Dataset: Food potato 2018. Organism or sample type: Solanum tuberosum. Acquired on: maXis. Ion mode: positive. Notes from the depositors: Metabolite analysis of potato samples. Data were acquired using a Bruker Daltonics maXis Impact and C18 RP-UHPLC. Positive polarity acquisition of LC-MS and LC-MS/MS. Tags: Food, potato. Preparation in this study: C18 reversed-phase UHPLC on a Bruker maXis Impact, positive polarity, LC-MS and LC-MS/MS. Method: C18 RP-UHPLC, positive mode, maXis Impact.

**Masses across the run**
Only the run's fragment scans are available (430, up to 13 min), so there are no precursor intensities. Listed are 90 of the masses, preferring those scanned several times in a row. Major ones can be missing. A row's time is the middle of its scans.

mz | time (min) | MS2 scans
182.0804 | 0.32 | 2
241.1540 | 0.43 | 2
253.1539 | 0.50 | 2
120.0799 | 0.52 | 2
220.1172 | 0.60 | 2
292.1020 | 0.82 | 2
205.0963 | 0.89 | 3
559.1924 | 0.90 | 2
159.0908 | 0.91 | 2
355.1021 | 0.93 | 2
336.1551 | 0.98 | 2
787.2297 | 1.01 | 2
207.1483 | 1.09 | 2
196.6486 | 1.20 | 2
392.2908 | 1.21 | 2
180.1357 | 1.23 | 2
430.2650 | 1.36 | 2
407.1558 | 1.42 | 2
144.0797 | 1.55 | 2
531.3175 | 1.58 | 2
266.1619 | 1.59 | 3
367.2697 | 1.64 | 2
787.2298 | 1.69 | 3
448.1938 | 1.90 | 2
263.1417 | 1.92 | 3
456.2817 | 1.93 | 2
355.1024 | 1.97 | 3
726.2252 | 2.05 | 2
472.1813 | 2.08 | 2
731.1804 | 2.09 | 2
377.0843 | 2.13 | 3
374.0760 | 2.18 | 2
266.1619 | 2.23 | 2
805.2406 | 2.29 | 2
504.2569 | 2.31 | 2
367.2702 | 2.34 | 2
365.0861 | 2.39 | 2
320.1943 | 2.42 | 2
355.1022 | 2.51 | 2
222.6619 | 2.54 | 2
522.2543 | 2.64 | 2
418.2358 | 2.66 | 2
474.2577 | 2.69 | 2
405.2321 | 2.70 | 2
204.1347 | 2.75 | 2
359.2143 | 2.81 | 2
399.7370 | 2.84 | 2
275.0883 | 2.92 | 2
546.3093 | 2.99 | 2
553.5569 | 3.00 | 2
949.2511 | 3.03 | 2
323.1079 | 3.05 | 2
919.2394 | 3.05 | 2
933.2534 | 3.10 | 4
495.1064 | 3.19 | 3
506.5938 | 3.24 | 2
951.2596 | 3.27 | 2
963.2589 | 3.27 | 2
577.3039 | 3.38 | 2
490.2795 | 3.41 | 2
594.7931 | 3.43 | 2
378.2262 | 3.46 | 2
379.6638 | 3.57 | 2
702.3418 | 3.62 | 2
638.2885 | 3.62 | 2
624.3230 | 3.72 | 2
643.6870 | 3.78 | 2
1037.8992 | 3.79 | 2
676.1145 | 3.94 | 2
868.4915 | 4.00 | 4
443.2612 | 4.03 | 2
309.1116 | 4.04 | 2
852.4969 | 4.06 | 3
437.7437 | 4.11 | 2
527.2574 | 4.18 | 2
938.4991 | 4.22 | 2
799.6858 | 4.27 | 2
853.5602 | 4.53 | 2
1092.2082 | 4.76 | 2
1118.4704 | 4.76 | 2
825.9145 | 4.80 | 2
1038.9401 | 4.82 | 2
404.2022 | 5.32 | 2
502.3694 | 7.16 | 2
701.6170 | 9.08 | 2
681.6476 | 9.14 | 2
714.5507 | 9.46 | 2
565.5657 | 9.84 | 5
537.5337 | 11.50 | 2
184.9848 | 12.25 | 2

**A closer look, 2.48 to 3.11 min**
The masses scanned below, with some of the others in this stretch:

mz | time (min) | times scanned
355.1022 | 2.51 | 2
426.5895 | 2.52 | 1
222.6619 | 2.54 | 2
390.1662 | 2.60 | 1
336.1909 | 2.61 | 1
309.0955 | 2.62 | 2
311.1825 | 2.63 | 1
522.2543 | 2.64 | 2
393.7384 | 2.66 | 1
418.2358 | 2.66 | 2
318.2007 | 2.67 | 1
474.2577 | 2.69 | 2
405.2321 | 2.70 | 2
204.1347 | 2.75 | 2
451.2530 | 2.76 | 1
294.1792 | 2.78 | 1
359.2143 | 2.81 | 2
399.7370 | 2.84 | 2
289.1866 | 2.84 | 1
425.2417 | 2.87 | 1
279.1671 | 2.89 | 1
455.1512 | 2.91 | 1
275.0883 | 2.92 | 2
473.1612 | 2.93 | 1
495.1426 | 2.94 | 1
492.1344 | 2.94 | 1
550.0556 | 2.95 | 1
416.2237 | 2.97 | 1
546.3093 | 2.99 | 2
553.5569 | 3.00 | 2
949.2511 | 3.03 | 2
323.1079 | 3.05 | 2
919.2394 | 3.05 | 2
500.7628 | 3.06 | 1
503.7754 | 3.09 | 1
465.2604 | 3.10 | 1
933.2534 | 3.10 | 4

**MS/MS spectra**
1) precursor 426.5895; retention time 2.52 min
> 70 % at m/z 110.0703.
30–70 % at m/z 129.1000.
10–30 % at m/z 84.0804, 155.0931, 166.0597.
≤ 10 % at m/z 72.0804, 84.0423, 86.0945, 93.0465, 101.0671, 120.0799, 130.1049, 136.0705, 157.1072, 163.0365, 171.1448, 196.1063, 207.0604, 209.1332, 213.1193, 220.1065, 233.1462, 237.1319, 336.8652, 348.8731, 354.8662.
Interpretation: By mass alone: 86.0945 C5H12N+, 84.0804 C5H10N+, 72.0804 C4H10N+. No formula scored well. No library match.

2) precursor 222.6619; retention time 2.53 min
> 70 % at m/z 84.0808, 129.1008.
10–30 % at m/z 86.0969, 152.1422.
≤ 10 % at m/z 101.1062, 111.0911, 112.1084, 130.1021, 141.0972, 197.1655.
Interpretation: No formula scored well. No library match.

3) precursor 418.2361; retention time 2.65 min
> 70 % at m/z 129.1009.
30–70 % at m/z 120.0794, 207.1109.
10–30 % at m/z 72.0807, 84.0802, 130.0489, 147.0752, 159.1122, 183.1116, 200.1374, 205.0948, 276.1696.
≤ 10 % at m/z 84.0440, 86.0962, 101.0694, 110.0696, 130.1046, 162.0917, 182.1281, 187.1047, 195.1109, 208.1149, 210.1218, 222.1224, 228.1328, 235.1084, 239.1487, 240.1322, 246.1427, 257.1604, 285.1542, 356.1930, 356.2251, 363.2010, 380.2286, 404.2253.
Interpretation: By mass alone: 84.0802 C5H10N+, 84.0440 C4H6NO+, 72.0807 C4H10N+. Commonly read as 84.0802 (lysine or pipecolate immonium), though other structures fit. No formula scored well. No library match.

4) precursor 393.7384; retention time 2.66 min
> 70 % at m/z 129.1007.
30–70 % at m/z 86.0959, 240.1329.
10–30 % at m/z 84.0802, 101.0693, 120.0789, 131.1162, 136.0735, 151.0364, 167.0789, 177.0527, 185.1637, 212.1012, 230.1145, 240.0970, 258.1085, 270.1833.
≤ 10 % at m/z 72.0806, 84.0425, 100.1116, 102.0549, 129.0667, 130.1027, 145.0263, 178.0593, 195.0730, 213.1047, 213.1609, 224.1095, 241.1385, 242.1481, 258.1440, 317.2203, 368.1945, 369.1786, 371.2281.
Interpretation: By mass alone: 102.0549 C4H8NO2+, 101.0693 C4H9N2O+, 100.1116 C6H14N+, 86.0959 C5H12N+, 84.0802 C5H10N+, 72.0806 C4H10N+. Commonly read as 86.0959 (leucine or isoleucine immonium), 84.0802 (lysine or pipecolate immonium), though other structures fit. No formula scored well. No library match.

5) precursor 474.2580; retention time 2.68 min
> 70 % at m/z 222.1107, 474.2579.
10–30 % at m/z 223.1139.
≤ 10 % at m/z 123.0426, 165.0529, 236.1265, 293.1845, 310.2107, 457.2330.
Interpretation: Likely Di-dihydrocaffeoyl spermidine, O=C(CCc1ccc(O)c(O)c1)NCCCCNCCCNC(=O)CCc1ccc(O)c(O)c1 (C25H35N3O6, [M+H]+). Confidence 0.80. Class: Phenols.
Peak assignments:
  123.0426 = C7H7O2+
  165.0529 = C9H9O3+
  222.1107 = C12H16NO3+
  236.1265 = C13H18NO3+
  293.1845 = C16H25N2O3+ (loss of C9H11NO3)
  457.2330 = C25H33N2O6+ (loss of NH3)
  474.2579 = precursor
Chance of each structure for C25H35N3O6 [M+H]+:
  Di-dihydrocaffeoyl spermidine, O=C(CCc1ccc(O)c(O)c1)NCCCCNCCCNC(=O)CCc1ccc(O)c(O)c1: 0.80
  NCCCCN(CCCNC(=O)CCc1ccc(O)c(O)c1)C(=O)CCc1ccc(O)c(O)c1: 0.06
  NCCCNCCCCN(C(=O)CCc1ccc(O)c(O)c1)C(=O)CCc1ccc(O)c(O)c1: 0.03
  NCCCN(CCCCNC(=O)CCc1ccc(O)c(O)c1)C(=O)CCc1ccc(O)c(O)c1: 0.03
  something else: 0.08

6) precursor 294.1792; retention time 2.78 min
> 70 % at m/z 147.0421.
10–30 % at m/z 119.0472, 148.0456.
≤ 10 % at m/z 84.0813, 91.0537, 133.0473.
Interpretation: Tentative formulas, best first: C15H24N3O3+, score 0.43. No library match.

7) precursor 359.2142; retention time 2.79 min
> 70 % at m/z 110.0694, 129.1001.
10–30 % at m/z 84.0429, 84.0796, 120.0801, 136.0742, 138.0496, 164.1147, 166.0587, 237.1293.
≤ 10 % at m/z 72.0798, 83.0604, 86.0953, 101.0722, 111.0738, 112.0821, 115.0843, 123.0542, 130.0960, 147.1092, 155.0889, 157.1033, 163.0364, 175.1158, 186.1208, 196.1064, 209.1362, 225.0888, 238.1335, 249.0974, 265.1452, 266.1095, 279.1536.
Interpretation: Ion C17H31N2O6+, likely [M+H]+ of C17H30N2O6; structure open. This scan alone may not settle the call. Confidence 0.90.
Peak assignments:
  72.0798 = C4H10N+
  83.0604 = C4H7N2+
  84.0429 = C4H6NO+
  84.0796 = C5H10N+
  86.0953 = C5H12N+
  115.0843 = C5H11N2O+
  123.0542 = C6H7N2O+
  136.0742 = C8H10NO+
  163.0364 = C9H7O3+
  209.1362 = C9H21O5+ (loss of C8H10N2O)
  237.1293 = C10H21O6+ (loss of C7H10N2)
  279.1536 = C11H23N2O6+ (loss of C6H8)

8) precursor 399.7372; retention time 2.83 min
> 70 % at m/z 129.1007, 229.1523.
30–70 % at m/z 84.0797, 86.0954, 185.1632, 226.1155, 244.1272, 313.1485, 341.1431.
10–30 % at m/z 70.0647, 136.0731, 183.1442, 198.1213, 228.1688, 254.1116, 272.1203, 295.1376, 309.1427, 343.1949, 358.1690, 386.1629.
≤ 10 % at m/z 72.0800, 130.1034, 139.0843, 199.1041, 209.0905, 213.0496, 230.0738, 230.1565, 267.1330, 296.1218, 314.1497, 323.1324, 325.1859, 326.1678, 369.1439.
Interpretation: By mass alone: 86.0954 C5H12N+, 84.0797 C5H10N+, 72.0800 C4H10N+, 70.0647 C4H8N+. Commonly read as 86.0954 (leucine or isoleucine immonium), 84.0797 (lysine or pipecolate immonium), 70.0647 (proline immonium), though other structures fit. No formula scored well. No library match.

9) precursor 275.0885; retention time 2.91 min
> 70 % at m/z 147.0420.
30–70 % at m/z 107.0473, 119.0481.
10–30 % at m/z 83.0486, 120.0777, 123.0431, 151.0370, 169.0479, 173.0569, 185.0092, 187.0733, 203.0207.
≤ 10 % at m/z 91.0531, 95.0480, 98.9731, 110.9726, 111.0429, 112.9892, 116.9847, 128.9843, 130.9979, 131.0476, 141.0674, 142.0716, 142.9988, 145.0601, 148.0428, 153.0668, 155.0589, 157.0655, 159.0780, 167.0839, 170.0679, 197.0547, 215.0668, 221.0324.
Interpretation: Composition C15H15O5+; not identified further. This scan alone may not settle the call. Confidence 0.90.
Peak assignments:
  83.0486 = C5H7O+ (loss of C10H8O4)
  91.0531 = C7H7+ (loss of C8H8O5)
  95.0480 = C6H7O+ (loss of C9H8O4)
  107.0473 = C7H7O+ (loss of C8H8O4)
  111.0429 = C6H7O2+ (loss of C9H8O3)
  119.0481 = C8H7O+ (loss of C7H8O4)
  123.0431 = C7H7O2+ (loss of C8H8O3)
  130.9979 = C4H3O5+ (loss of C11H12)
  131.0476 = C9H7O+ (loss of C6H8O4)
  147.0420 = C9H7O2+ (loss of C6H8O3)
  151.0370 = C8H7O3+ (loss of C7H8O2)
  169.0479 = C8H9O4+ (loss of C7H6O)
  173.0569 = C11H9O2+ (loss of C4H6O3)
  187.0733 = C12H11O2+ (loss of C3H4O3)

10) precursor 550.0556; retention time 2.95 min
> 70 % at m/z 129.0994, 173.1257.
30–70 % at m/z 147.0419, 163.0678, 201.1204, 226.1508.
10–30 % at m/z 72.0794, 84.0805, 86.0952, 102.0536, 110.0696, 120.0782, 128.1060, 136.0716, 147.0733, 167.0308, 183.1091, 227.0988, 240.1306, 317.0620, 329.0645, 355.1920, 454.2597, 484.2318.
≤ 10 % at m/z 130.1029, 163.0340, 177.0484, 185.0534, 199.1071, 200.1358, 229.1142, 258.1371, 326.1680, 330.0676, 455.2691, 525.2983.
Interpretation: By mass alone: 102.0536 C4H8NO2+, 86.0952 C5H12N+, 84.0805 C5H10N+, 72.0794 C4H10N+. Commonly read as 86.0952 (leucine or isoleucine immonium), 84.0805 (lysine or pipecolate immonium), though other structures fit. No formula scored well. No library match.

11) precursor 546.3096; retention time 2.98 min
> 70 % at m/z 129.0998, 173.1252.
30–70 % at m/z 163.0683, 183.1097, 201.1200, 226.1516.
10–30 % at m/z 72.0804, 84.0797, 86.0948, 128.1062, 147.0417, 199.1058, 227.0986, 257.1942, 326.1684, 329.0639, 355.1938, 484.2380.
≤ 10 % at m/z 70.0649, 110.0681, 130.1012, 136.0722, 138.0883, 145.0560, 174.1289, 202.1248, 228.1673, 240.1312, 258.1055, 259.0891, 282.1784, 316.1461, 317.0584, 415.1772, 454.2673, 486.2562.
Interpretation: Ion formula probably C24H44N5O9+. This spectrum alone may not be enough to confirm it. Confidence 0.52.
Peak assignments:
  70.0649 = C4H8N+
  72.0804 = C4H10N+
  84.0797 = C5H10N+
  86.0948 = C5H12N+
  128.1062 = C7H14NO+
  199.1058 = C9H15N2O3+
  228.1673 = C11H22N3O2+
  240.1312 = C11H18N3O3+
  257.1942 = C12H25N4O2+
  258.1055 = C10H16N3O5+
  282.1784 = C14H24N3O3+
  317.0584 = C11H13N2O9+
  326.1684 = C15H24N3O5+
  415.1772 = C17H27N4O8+ (loss of C7H17NO)
  454.2673 = C21H36N5O6+ (loss of C3H8O3)
  484.2380 = C21H34N5O8+
  486.2562 = C21H36N5O8+ (loss of C3H8O)

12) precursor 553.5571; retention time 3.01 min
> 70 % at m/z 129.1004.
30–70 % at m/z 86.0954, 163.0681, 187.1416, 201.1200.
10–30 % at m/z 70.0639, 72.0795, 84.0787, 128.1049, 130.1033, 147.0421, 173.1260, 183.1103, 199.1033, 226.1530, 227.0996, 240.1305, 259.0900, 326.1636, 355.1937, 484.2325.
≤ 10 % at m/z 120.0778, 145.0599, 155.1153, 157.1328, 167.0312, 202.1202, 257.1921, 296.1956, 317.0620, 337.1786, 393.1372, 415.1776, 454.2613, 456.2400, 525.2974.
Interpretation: By mass alone: 86.0954 C5H12N+, 84.0787 C5H10N+, 72.0795 C4H10N+, 70.0639 C4H8N+. Commonly read as 86.0954 (leucine or isoleucine immonium), 84.0787 (lysine or pipecolate immonium), though other structures fit. No formula scored well. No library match.

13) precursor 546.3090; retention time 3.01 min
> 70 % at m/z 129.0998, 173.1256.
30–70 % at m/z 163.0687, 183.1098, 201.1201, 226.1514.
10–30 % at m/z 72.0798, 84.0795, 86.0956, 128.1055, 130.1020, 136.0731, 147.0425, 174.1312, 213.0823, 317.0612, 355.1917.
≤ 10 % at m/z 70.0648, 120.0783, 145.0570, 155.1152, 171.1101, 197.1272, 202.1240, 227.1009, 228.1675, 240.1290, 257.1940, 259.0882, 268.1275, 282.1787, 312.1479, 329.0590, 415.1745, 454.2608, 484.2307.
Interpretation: By mass alone: 86.0956 C5H12N+, 84.0795 C5H10N+, 72.0798 C4H10N+, 70.0648 C4H8N+. Commonly read as 86.0956 (leucine or isoleucine immonium), 84.0795 (lysine or pipecolate immonium), though other structures fit. No formula scored well. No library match.

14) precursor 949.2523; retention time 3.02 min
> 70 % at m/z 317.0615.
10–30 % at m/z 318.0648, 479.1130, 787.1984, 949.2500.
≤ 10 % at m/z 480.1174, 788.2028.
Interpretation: Tentatively COc1cc(-c2[o+]c3cc(O)cc(OC4OC(CO)C(O)C(O)C4O)c3cc2OC2OC(COC3OC(C)C(OC(=O)C=Cc4ccc(O)c(O)c4)C(O)C3O)C(O)C(O)C2O)cc(O)c1O or a related isomer (C43H49O24, [M]+). Confidence 0.53. Class: Flavonoids.
Peak assignments:
  317.0615 = C16H13O7+
  787.1984 = C37H39O19+ (loss of C6H10O5)
  949.2500 = precursor
Chance of each structure for C43H49O24 [M]+:
  COc1cc(-c2[o+]c3cc(O)cc(OC4OC(CO)C(O)C(O)C4O)c3cc2OC2OC(COC3OC(C)C(OC(=O)C=Cc4ccc(O)c(O)c4)C(O)C3O)C(O)C(O)C2O)cc(O)c1O: 0.38
  COc1cc(-c2[o+]c3cc(O)cc(OC4OC(CO)C(O)C(O)C4O)c3cc2OC2OC(COC3OC(C)C(O)C(O)C3O)C(O)C(OC(=O)C=Cc3ccc(O)c(O)c3)C2O)cc(O)c1O: 0.06
  something else: 0.56

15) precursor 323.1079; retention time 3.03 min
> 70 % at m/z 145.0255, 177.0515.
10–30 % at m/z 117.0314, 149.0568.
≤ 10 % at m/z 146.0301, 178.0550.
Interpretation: Precursor loses C6H10O4 to 177.0515. No formula scored well. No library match.

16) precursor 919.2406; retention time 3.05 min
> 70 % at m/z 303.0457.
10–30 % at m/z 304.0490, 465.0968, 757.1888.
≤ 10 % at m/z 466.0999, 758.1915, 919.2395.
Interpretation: Tentatively Delphinidin-3-coumaroyl rutinoside-5-glucoside, CC1OC(OCC2OC(Oc3cc4c(OC5OC(CO)C(O)C(O)C5O)cc(O)cc4[o+]c3-c3cc(O)c(O)c(O)c3)C(O)C(O)C2O)C(O)C(O)C1OC(=O)C=Cc1ccc(O)cc1 or a related isomer (C42H47O23, [M]+). Confidence 0.54. Class: Flavonoids.
Peak assignments:
  303.0457 = C15H11O7+
  757.1888 = C36H37O18+ (loss of C6H10O5)
  919.2395 = precursor

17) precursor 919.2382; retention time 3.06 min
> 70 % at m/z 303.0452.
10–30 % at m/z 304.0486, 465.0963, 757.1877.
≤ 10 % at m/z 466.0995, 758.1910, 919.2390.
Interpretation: Tentatively Delphinidin-3-coumaroyl rutinoside-5-glucoside, CC1OC(OCC2OC(Oc3cc4c(OC5OC(CO)C(O)C(O)C5O)cc(O)cc4[o+]c3-c3cc(O)c(O)c(O)c3)C(O)C(O)C2O)C(O)C(O)C1OC(=O)C=Cc1ccc(O)cc1 or a related isomer (C42H47O23, [M]+). Confidence 0.54. Class: Flavonoids.
Peak assignments:
  303.0452 = C15H11O7+
  757.1877 = C36H37O18+ (loss of C6H10O5)
  919.2390 = precursor

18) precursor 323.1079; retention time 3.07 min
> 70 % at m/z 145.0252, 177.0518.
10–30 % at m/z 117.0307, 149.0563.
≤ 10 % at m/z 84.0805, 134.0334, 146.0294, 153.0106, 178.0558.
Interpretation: Precursor loses C6H10O4 to 177.0518. No formula scored well. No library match.

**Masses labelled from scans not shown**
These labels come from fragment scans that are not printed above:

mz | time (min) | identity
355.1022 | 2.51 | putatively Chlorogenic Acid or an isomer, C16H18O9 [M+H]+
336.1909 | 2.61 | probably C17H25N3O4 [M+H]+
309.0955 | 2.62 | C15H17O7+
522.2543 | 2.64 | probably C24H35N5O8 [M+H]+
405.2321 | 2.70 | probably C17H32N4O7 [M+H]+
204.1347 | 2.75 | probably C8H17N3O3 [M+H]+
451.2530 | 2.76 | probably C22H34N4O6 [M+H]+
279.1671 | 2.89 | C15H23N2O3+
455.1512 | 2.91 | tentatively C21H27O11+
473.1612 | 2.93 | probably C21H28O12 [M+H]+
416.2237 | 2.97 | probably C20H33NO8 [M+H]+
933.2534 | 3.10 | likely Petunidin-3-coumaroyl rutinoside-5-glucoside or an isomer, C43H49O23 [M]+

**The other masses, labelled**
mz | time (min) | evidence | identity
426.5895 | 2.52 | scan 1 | unlabelled
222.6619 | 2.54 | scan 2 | unlabelled
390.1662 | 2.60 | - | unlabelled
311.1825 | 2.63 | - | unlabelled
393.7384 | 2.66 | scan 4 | unlabelled
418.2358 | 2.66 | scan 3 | unlabelled
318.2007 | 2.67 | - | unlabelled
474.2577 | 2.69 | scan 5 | likely Di-dihydrocaffeoyl spermidine, C25H35N3O6 [M+H]+
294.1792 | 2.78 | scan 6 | unlabelled
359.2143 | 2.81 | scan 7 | probably C17H30N2O6 [M+H]+
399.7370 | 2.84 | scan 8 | unlabelled
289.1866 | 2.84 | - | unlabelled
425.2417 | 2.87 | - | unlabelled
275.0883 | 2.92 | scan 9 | probably C15H15O5+
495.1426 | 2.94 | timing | probably [M+Na]+ of the molecule that gives 473.1612 (C21H28O12)
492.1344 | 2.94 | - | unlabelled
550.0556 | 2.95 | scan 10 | unlabelled
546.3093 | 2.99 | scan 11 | tentatively C24H44N5O9+
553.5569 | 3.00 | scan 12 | unlabelled
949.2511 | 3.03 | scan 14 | tentatively COc1cc(-c2[o+]c3cc(O)cc(OC4OC(CO)C(O)C(O)C4O)c3cc2OC2OC(COC3OC(C)C(OC(=O)C=Cc4ccc(O)c(O)c4)C(O)C3O)C(O)C(O)C2O)cc(O)c1O or an isomer, C43H49O24 [M]+
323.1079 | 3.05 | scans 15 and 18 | unlabelled
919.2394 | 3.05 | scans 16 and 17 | tentatively Delphinidin-3-coumaroyl rutinoside-5-glucoside or an isomer, C42H47O23 [M]+
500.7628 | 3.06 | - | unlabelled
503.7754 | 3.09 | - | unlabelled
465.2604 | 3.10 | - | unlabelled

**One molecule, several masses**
- At 2.93 min, 2 masses probably come from one molecule, C21H28O12: 473.1612 [M+H]+ and 495.1426 [M+Na]+.